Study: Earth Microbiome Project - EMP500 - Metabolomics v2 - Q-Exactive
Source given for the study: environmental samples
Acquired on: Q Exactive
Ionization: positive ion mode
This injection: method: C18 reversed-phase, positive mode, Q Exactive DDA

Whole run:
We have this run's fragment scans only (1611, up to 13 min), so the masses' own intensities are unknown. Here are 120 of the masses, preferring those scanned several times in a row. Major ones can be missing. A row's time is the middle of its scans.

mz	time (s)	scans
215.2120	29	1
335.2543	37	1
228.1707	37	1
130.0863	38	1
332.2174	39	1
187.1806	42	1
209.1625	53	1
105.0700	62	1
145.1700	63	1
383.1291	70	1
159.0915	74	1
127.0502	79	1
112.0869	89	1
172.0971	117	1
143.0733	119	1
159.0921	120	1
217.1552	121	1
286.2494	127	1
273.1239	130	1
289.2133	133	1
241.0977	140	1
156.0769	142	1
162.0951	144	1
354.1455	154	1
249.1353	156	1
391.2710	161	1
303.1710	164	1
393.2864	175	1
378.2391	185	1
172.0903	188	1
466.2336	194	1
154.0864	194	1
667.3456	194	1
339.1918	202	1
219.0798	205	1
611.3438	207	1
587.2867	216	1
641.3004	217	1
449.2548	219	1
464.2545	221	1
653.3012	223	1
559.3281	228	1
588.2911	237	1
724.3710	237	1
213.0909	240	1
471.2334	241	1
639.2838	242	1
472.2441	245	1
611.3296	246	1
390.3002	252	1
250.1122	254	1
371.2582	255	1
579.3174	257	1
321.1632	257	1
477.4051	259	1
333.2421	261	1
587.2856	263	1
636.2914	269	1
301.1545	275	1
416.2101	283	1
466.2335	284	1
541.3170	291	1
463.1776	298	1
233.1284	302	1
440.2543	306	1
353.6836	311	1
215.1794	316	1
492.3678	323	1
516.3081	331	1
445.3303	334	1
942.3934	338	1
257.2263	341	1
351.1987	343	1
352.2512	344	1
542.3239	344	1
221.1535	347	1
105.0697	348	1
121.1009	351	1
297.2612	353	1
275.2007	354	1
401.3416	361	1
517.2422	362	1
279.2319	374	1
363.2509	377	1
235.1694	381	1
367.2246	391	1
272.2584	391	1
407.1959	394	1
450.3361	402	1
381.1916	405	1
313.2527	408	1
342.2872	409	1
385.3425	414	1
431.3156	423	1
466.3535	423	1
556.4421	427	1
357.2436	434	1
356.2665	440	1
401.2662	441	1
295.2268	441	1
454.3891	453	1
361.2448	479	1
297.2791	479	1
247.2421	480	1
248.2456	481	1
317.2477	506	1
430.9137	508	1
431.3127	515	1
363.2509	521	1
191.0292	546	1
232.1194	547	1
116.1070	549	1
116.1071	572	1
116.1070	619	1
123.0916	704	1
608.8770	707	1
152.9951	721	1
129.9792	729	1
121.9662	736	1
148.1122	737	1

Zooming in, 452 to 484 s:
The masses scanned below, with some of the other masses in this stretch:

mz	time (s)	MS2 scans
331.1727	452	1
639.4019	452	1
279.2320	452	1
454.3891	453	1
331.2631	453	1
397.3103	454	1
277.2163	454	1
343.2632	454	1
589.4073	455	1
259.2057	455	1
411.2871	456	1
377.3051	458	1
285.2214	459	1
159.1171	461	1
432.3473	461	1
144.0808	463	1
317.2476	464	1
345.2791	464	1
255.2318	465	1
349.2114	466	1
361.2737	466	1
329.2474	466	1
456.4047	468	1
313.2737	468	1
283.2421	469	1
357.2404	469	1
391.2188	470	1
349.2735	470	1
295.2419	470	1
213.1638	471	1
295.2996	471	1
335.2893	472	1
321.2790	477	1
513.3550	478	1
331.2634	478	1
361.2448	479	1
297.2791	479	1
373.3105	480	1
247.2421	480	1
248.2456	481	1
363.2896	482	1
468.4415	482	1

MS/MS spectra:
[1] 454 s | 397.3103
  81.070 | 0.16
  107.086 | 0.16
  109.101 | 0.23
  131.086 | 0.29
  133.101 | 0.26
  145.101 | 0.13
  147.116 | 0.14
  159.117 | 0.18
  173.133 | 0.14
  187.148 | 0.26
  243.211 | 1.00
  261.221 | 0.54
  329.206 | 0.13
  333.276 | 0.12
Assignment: The ion is C27H41O2+. (p = 0.98).
Annotated peaks: 81.070 C6H9+ | 107.086 C8H11+ | 109.101 C8H13+ | 131.086 C10H11+ | 133.101 C10H13+ | 145.101 C11H13+ | 147.116 C11H15+ | 159.117 C12H15+ | 173.133 C13H17+ | 187.148 C14H19+ | 243.211 C18H27+ | 261.221 C18H29O+

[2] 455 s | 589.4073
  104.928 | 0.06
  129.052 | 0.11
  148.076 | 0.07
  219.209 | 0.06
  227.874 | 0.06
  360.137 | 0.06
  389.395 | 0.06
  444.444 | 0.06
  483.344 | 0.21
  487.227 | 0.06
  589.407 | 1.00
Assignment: Best ion formula, uncertain: C33H58NaO7+. A better scan would help confirm this.

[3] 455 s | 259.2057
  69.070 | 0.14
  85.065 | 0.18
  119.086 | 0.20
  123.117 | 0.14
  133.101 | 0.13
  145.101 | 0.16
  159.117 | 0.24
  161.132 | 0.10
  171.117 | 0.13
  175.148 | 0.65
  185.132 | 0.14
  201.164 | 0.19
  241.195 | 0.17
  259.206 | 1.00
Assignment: The ion is C18H27O+. (p = 1.00). Class: Prenol lipids.
Annotated peaks: 69.070 C5H9+ | 85.065 C5H9O+ | 119.086 C9H11+ | 123.117 C9H15+ | 133.101 C10H13+ | 145.101 C11H13+ | 159.117 C12H15+ | 161.132 C12H17+ (loss of C6H10O) | 171.117 C13H15+ (loss of C5H12O) | 175.148 C13H19+ (loss of C5H8O) | 185.132 C14H17+ (loss of C4H10O) | 201.164 C15H21+ (loss of C3H6O) | 241.195 C18H25+ (loss of H2O) | 259.206 C18H27O+ (precursor)

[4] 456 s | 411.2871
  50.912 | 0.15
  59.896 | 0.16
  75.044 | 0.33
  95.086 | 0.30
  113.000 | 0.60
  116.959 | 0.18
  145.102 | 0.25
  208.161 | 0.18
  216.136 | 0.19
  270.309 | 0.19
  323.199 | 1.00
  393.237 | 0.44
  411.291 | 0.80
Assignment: The ion is C25H40NaO3+. This ion alone may not settle the call.

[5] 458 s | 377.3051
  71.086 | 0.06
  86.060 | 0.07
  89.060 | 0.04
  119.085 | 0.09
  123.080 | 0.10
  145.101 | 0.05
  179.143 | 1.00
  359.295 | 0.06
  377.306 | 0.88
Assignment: The ion is C24H41O3+. (p = 0.99). Class: Fatty Acyls.
Annotated peaks: 71.086 C5H11+ | 119.085 C9H11+ | 123.080 C8H11O+ | 145.101 C11H13+ | 179.143 C12H19O+ | 359.295 C24H39O2+ (loss of H2O) | 377.306 C24H41O3+ (precursor)

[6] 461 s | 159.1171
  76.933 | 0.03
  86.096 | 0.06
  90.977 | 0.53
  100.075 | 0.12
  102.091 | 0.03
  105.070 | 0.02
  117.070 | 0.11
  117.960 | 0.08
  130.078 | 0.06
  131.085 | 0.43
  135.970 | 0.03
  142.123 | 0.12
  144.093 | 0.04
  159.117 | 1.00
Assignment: Mass differences fit C2H4 to 131.085, C3H6 to 117.070. Low-mass fragments fit 131.085 C10H11+, 117.070 C9H9+.

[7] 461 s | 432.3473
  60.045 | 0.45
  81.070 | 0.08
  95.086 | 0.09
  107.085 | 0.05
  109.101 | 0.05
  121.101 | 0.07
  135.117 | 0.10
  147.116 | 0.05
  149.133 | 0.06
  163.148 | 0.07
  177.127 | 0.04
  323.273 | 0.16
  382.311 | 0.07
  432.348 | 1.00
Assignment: Ion C27H46NO3+, likely [M+H]+ of C27H45NO3; structure open. (p = 0.88). Class: Steroids and steroid derivatives.
Chance of each structure for C27H45NO3 [M+H]+: COC(=O)CCC(C)C1CCC2C3CCC4CC(NC(C)=O)CCC4(C)C3CCC12C (in silico), p=0.22 | COC(=O)CCC(C)C1CCC2C3C(NC(C)=O)CC4CCCCC4(C)C3CCC12C, p=0.07 | other, p=0.71
Annotated peaks: 60.045 C2H6NO+ | 81.070 C6H9+ | 95.086 C7H11+ | 107.085 C8H11+ | 109.101 C8H13+ | 121.101 C9H13+ | 135.117 C10H15+ | 147.116 C11H15+ | 149.133 C11H17+ | 163.148 C12H19+ | 177.127 C12H17O+ | 323.273 C24H35+ | 382.311 C26H40NO+ | 432.348 C27H46NO3+ (precursor)

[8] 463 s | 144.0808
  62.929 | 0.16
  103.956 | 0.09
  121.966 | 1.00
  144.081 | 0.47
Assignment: Reads as inorganic or metal-containing ion. (p = 0.80)

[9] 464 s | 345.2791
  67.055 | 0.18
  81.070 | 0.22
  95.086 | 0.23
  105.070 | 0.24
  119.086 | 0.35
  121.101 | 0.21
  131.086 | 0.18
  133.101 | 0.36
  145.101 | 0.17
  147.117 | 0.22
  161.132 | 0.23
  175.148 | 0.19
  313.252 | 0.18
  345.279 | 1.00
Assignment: Probably FA 22:4;O methyl ester, C23H38O3, as [M+H-H2O]+. (p = 0.77).
Annotated peaks: 67.055 C5H7+ | 81.070 C6H9+ | 95.086 C7H11+ | 105.070 C8H9+ | 119.086 C9H11+ | 121.101 C9H13+ | 131.086 C10H11+ | 133.101 C10H13+ | 145.101 C11H13+ | 147.117 C11H15+ | 161.132 C12H17+ | 175.148 C13H19+ | 313.252 C22H33O+ (loss of CH4O) | 345.279 C23H37O2+ (precursor)

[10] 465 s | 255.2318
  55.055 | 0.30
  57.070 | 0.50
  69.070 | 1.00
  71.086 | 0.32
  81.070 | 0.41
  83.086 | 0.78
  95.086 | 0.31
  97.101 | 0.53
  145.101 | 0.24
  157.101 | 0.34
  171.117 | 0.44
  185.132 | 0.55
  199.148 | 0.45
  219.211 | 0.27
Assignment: Ion C16H31O2+, likely [M+H]+ of C16H30O2; structure open. (p = 0.82).
Annotated peaks: 55.055 C4H7+ | 57.070 C4H9+ | 69.070 C5H9+ | 71.086 C5H11+ | 81.070 C6H9+ | 83.086 C6H11+ | 95.086 C7H11+ | 97.101 C7H13+ | 219.211 C16H27+ (loss of 2 H2O)

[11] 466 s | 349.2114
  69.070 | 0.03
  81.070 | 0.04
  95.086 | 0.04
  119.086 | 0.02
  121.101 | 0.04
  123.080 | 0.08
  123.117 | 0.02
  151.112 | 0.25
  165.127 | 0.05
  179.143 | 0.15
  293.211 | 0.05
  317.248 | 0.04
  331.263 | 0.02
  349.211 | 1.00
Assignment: Low-mass fragments fit 165.127 C11H17O+, 151.112 C10H15O+, 123.117 C9H15+, 123.080 C8H11O+, 121.101 C9H13+, 119.086 C9H11+, 95.086 C7H11+, 81.070 C6H9+, 69.070 C5H9+. Candidate ion formulas, none certain: C19H29N2O4+, score 0.19.

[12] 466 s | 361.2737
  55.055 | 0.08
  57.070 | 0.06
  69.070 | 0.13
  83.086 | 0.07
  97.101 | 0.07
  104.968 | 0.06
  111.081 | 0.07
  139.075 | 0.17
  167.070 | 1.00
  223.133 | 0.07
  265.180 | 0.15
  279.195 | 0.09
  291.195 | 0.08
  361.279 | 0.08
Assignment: The ion is C23H37O3+. (p = 0.99).
Annotated peaks: 55.055 C4H7+ | 57.070 C4H9+ | 69.070 C5H9+ | 83.086 C6H11+ | 97.101 C7H13+ | 111.081 C7H11O+ | 139.075 C8H11O2+ | 167.070 C9H11O3+ | 223.133 C13H19O3+ | 265.180 C16H25O3+ (loss of C7H12) | 279.195 C17H27O3+ (loss of C6H10) | 291.195 C18H27O3+ (loss of C5H10)

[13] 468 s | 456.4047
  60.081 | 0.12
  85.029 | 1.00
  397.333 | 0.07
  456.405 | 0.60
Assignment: Lipid: CAR 20:0 (C27H53NO4, [M+H]+).
Annotated peaks: 60.081 C3H10N+ | 85.029 C4H5O2+ | 456.405 C27H54NO4+ (precursor)

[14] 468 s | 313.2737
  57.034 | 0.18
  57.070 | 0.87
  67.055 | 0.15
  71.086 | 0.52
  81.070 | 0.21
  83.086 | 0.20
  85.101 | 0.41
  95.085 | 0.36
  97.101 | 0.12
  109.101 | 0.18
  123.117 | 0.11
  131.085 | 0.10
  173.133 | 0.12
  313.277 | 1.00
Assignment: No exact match. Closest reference: MG 12:0 ([M+H-H2O]+ 257.2111), shifted by +56.0626 (+C4H8). 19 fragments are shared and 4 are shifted. That gives C19H37O3+. Most simply C4H8 more (longer chain), position undetermined.
Annotated peaks: 57.034 C3H5O+ | 57.070 C4H9+ | 67.055 C5H7+ | 71.086 C5H11+ | 81.070 C6H9+ | 83.086 C6H11+ | 85.101 C6H13+ | 95.085 C7H11+ | 97.101 C7H13+ | 109.101 C8H13+ | 123.117 C9H15+ | 313.277 C19H37O3+ (precursor)

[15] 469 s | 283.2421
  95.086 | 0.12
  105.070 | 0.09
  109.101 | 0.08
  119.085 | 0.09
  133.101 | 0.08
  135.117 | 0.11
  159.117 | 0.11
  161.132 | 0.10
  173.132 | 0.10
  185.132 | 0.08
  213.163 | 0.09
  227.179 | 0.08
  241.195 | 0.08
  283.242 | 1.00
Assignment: The ion is C21H31+. (p = 0.95).
Chance of each structure for C21H34O2 [M+H-2H2O]+: C=CC1CCC2C3C(O)CC4CC(O)CCC4(C)C3CCC12C, p=0.16 | C=CC1CCC2C3CCC4CC(O)CCC4(C)C3CC(O)C12C, p=0.09 | other, p=0.75
Annotated peaks: 95.086 C7H11+ | 105.070 C8H9+ | 109.101 C8H13+ | 119.085 C9H11+ | 133.101 C10H13+ | 135.117 C10H15+ | 159.117 C12H15+ | 161.132 C12H17+ | 173.132 C13H17+ | 185.132 C14H17+ (loss of C7H14) | 213.163 C16H21+ (loss of C5H10) | 227.179 C17H23+ (loss of C4H8) | 241.195 C18H25+ (loss of C3H6) | 283.242 C21H31+ (precursor)

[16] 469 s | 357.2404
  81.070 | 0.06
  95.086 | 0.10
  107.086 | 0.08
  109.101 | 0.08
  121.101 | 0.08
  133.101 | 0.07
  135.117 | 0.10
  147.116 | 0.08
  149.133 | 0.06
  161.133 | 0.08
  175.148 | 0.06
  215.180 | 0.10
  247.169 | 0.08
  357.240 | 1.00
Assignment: Ion C21H34NaO3+, likely [M+Na]+ of C21H34O3; structure open. This ion alone may not settle the call. (p = 0.73).
Annotated peaks: 81.070 C6H9+ | 95.086 C7H11+ | 107.086 C8H11+ | 109.101 C8H13+ | 121.101 C9H13+ | 133.101 C10H13+ | 135.117 C10H15+ | 147.116 C11H15+ | 149.133 C11H17+ | 161.133 C12H17+ | 175.148 C13H19+ | 215.180 C16H23+ | 247.169 C16H23O2+ | 357.240 C21H34NaO3+ (precursor)

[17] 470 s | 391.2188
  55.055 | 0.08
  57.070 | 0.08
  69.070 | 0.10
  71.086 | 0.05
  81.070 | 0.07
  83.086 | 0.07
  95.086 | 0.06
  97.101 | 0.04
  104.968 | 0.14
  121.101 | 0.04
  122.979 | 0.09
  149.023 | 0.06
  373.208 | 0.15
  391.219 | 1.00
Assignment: Mass differences fit H2O to 373.208. Low-mass fragments fit 121.101 C9H13+, 97.101 C7H13+, 95.086 C7H11+, 83.086 C6H11+, 81.070 C6H9+, 71.086 C5H11+, 69.070 C5H9+, 57.070 C4H9+, 55.055 C4H7+.

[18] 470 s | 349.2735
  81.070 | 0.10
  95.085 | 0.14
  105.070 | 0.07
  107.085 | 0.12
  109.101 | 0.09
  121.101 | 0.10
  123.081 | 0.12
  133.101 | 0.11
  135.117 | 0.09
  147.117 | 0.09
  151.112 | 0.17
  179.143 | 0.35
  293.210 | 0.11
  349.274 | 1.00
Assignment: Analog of FA 18:4 ethyl ester; mass difference +44.0262, +C2H4O. (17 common, 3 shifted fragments) So [M+H]+ of C22H36O3. Treat the relationship as a lead only.
Annotated peaks: 81.070 C6H9+ | 95.085 C7H11+ | 105.070 C8H9+ | 107.085 C8H11+ | 109.101 C8H13+ | 121.101 C9H13+ | 123.081 C8H11O+ | 133.101 C10H13+ | 135.117 C10H15+ | 147.117 C11H15+ | 151.112 C10H15O+ | 179.143 C12H19O+ | 349.274 C22H37O3+ (precursor)

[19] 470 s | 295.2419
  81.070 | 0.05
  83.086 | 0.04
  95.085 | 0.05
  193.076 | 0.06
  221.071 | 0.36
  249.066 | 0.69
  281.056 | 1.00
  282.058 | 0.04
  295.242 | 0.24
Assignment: Best ion formula, uncertain: C22H31+. This ion alone may not settle the call. Some main peaks are unassigned, so the spectrum may be mixed.

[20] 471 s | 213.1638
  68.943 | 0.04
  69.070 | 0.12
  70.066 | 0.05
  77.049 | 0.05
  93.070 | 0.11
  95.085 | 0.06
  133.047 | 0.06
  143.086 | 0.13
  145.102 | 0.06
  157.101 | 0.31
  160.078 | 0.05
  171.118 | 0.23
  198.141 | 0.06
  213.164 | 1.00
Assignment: Mass differences fit C3H6 to 171.118, C4H8 to 157.101, C5H8 to 145.102. Low-mass fragments fit 157.101 C12H13+, 143.086 C11H11+, 95.085 C7H11+, 93.070 C7H9+, 69.070 C5H9+.

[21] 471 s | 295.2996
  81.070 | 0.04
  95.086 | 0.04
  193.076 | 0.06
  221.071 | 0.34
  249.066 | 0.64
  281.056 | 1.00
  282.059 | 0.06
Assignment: Best ion formula, uncertain: C20H39O+. This spectrum alone may not be enough to confirm it. Some main peaks are unassigned, so the spectrum may be mixed.

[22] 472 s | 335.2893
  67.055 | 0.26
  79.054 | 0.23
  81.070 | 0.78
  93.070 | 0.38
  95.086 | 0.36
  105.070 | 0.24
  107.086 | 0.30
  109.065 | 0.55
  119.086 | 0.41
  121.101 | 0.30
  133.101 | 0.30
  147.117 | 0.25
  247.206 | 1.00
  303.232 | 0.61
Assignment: Low-mass fragments fit 133.101 C10H13+, 121.101 C9H13+, 119.086 C9H11+, 109.065 C7H9O+, 107.086 C8H11+, 105.070 C8H9+, 95.086 C7H11+, 93.070 C7H9+, 81.070 C6H9+, 79.054 C6H7+, 67.055 C5H7+.

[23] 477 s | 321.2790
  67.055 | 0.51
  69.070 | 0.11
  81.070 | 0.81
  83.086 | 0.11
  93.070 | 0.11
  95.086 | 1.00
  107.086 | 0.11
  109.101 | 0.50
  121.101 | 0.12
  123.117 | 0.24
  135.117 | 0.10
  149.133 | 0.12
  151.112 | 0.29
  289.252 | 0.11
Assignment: A weak lead: FA 20:2;O methyl ester, C21H38O3, [M+H-H2O]+. (p = 0.84).
Annotated peaks: 67.055 C5H7+ | 69.070 C5H9+ | 81.070 C6H9+ | 83.086 C6H11+ | 93.070 C7H9+ | 95.086 C7H11+ | 107.086 C8H11+ | 109.101 C8H13+ | 121.101 C9H13+ | 123.117 C9H15+ | 135.117 C10H15+ | 149.133 C11H17+ | 151.112 C10H15O+ | 289.252 C20H33O+ (loss of CH4O)

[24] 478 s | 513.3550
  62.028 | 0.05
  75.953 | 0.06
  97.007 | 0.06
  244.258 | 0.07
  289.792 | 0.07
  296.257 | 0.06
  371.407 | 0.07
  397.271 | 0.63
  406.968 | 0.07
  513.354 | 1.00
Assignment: Best ion formula, uncertain: C30H50NaO5+. (p = 0.69).
Annotated peaks: 397.271 C24H38NaO3+ | 513.354 C30H50NaO5+ (precursor)

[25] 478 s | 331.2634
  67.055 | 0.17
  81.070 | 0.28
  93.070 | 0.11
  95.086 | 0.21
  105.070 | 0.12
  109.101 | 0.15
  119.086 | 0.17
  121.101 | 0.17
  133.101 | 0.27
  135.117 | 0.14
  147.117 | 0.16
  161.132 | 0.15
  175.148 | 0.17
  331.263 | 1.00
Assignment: A weak lead: FA 22:4;O, C22H36O3, [M+H-H2O]+. (p = 0.83).
Annotated peaks: 67.055 C5H7+ | 81.070 C6H9+ | 93.070 C7H9+ | 95.086 C7H11+ | 105.070 C8H9+ | 109.101 C8H13+ | 119.086 C9H11+ | 121.101 C9H13+ | 133.101 C10H13+ | 135.117 C10H15+ | 147.117 C11H15+ | 161.132 C12H17+ | 175.148 C13H19+ | 331.263 C22H35O2+ (precursor)

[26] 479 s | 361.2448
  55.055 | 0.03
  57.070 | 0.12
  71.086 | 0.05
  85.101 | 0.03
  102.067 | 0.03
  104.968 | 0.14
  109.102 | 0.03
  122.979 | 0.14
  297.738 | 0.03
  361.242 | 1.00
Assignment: Low-mass fragments fit 109.102 C8H13+, 85.101 C6H13+, 71.086 C5H11+, 57.070 C4H9+.

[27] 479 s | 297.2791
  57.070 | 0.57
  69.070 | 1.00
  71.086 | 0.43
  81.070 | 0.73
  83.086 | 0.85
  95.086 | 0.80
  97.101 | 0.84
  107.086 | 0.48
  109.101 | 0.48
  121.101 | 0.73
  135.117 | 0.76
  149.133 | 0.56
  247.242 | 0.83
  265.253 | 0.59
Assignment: A weak lead: FA 18:1 methyl ester, C19H36O2, [M+H]+. (p = 0.65).
Annotated peaks: 57.070 C4H9+ | 69.070 C5H9+ | 71.086 C5H11+ | 81.070 C6H9+ | 83.086 C6H11+ | 95.086 C7H11+ | 97.101 C7H13+ | 107.086 C8H11+ | 109.101 C8H13+ | 121.101 C9H13+ | 135.117 C10H15+ | 149.133 C11H17+ | 247.242 C18H31+ | 265.253 C18H33O+ (loss of CH4O)

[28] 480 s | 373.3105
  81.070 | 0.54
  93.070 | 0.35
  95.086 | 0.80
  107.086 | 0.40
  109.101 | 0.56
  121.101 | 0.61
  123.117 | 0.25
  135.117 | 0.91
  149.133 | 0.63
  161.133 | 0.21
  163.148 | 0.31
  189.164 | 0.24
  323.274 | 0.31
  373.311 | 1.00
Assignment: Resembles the [M+H-H2O]+ spectrum of Lithocholic acid (CC(CCC(=O)O)C1CCC2C3CCC4CC(O)CCC4(C)C3CCC12C, m/z 359.2945); the precursor differs by +CH2. 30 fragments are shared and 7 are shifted. That gives C25H41O2+. Most simply one more CH2 (methylated form or homolog), position undetermined. The link is tentative.
Annotated peaks: 81.070 C6H9+ | 93.070 C7H9+ | 95.086 C7H11+ | 107.086 C8H11+ | 109.101 C8H13+ | 121.101 C9H13+ | 123.117 C9H15+ | 135.117 C10H15+ | 149.133 C11H17+ | 161.133 C12H17+ | 163.148 C12H19+ | 189.164 C14H21+ | 323.274 C24H35+ | 373.311 C25H41O2+ (precursor)

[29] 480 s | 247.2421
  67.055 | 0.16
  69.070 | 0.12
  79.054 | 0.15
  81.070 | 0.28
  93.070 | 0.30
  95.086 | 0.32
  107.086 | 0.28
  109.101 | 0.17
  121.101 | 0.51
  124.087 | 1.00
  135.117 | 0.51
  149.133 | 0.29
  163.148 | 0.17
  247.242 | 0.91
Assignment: The ion is C18H31+. (p = 1.00).
Annotated peaks: 67.055 C5H7+ | 69.070 C5H9+ | 79.054 C6H7+ | 81.070 C6H9+ | 93.070 C7H9+ | 95.086 C7H11+ | 107.086 C8H11+ | 109.101 C8H13+ | 121.101 C9H13+ | 135.117 C10H15+ | 149.133 C11H17+ (loss of C7H14) | 163.148 C12H19+ (loss of C6H12) | 247.242 C18H31+ (precursor)

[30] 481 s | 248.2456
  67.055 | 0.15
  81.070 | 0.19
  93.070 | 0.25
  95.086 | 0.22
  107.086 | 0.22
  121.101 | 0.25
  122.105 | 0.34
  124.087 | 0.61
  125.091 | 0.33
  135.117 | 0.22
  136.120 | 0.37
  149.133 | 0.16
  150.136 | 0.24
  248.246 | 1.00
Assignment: Not annotated.

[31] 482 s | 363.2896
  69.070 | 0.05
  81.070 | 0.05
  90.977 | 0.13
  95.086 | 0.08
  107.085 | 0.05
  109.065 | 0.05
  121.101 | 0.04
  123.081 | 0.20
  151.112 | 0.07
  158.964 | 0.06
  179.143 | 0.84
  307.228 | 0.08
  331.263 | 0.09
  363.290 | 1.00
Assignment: [M+H]+ of C23H38O3; a weak lead is methyl 11-(3,4-dimethyl-5-pentylfuran-2-yl)undec-10-enoate, CCCCCc1oc(C=CCCCCCCCCC(=O)OC)c(C)c1C or something close to it. (p = 0.56). Class: Fatty Acyls.
Annotated peaks: 69.070 C5H9+ | 81.070 C6H9+ | 95.086 C7H11+ | 107.085 C8H11+ | 109.065 C7H9O+ | 121.101 C9H13+ | 123.081 C8H11O+ | 151.112 C10H15O+ | 179.143 C12H19O+ | 307.228 C19H31O3+ (loss of C4H8) | 331.263 C22H35O2+ (loss of CH4O) | 363.290 C23H39O3+ (precursor)

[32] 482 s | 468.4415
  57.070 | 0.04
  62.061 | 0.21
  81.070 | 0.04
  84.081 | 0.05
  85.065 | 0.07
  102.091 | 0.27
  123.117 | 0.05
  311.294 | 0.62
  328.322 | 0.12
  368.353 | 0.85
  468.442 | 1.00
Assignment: Likely CCCCCCCCCCCCCCCCCC(=O)OCCN1C(C)(C)CC(O)CC1(C)C or a close isomer (C29H57NO3, [M+H]+). (p = 0.72). Class: Fatty Acyls.
Annotated peaks: 57.070 C4H9+ | 62.061 C2H8NO+ | 81.070 C6H9+ | 84.081 C5H10N+ | 85.065 C5H9O+ | 102.091 C5H12NO+ | 123.117 C9H15+ | 311.294 C20H39O2+ | 328.322 C20H42NO2+ | 368.353 C23H46NO2+ | 468.442 C29H58NO3+ (precursor)

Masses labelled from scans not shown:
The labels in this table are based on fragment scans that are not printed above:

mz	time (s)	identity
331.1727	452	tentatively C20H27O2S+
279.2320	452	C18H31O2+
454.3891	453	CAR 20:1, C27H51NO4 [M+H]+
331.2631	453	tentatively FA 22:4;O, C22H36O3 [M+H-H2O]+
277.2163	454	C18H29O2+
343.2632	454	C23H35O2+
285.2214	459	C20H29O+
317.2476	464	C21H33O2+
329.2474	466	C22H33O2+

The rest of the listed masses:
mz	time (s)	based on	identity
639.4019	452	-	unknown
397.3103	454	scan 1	C27H41O2+
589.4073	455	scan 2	tentatively C33H58NaO7+
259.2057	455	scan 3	C18H27O+
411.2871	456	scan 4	probably C25H40NaO3+
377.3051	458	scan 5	C24H41O3+
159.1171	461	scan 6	unknown
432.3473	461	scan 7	probably C27H45NO3 [M+H]+
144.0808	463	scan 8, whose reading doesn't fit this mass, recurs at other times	unknown (perhaps background, or a peak's tail)
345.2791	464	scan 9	likely FA 22:4;O methyl ester, C23H38O3 [M+H-H2O]+
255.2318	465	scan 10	probably C16H30O2 [M+H]+
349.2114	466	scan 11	unknown
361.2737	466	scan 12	C23H37O3+
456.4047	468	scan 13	CAR 20:0, C27H53NO4 [M+H]+
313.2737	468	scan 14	C19H37O3+
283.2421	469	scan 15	C21H31+
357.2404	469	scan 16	probably C21H34O3 [M+Na]+
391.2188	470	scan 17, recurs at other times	unknown (perhaps background, or a peak's tail)
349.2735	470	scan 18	probably C22H36O3 [M+H]+
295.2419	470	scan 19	tentatively C22H31+ (the spectrum may be mixed)
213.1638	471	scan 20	unknown
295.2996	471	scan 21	tentatively C20H39O+ (the spectrum may be mixed)
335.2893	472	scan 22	unknown
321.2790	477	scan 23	tentatively FA 20:2;O methyl ester, C21H38O3 [M+H-H2O]+
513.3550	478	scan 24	tentatively C30H50NaO5+
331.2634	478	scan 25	tentatively FA 22:4;O, C22H36O3 [M+H-H2O]+
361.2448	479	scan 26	unknown
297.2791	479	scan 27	tentatively FA 18:1 methyl ester, C19H36O2 [M+H]+
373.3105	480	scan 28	C25H41O2+
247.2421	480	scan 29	C18H31+
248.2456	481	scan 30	unknown
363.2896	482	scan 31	tentatively methyl 11-(3,4-dimethyl-5-pentylfuran-2-yl)undec-10-enoate or an isomer, C23H38O3 [M+H]+
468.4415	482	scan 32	likely CCCCCCCCCCCCCCCCCC(=O)OCCN1C(C)(C)CC(O)CC1(C)C or an isomer, C29H57NO3 [M+H]+, usually a lab contaminant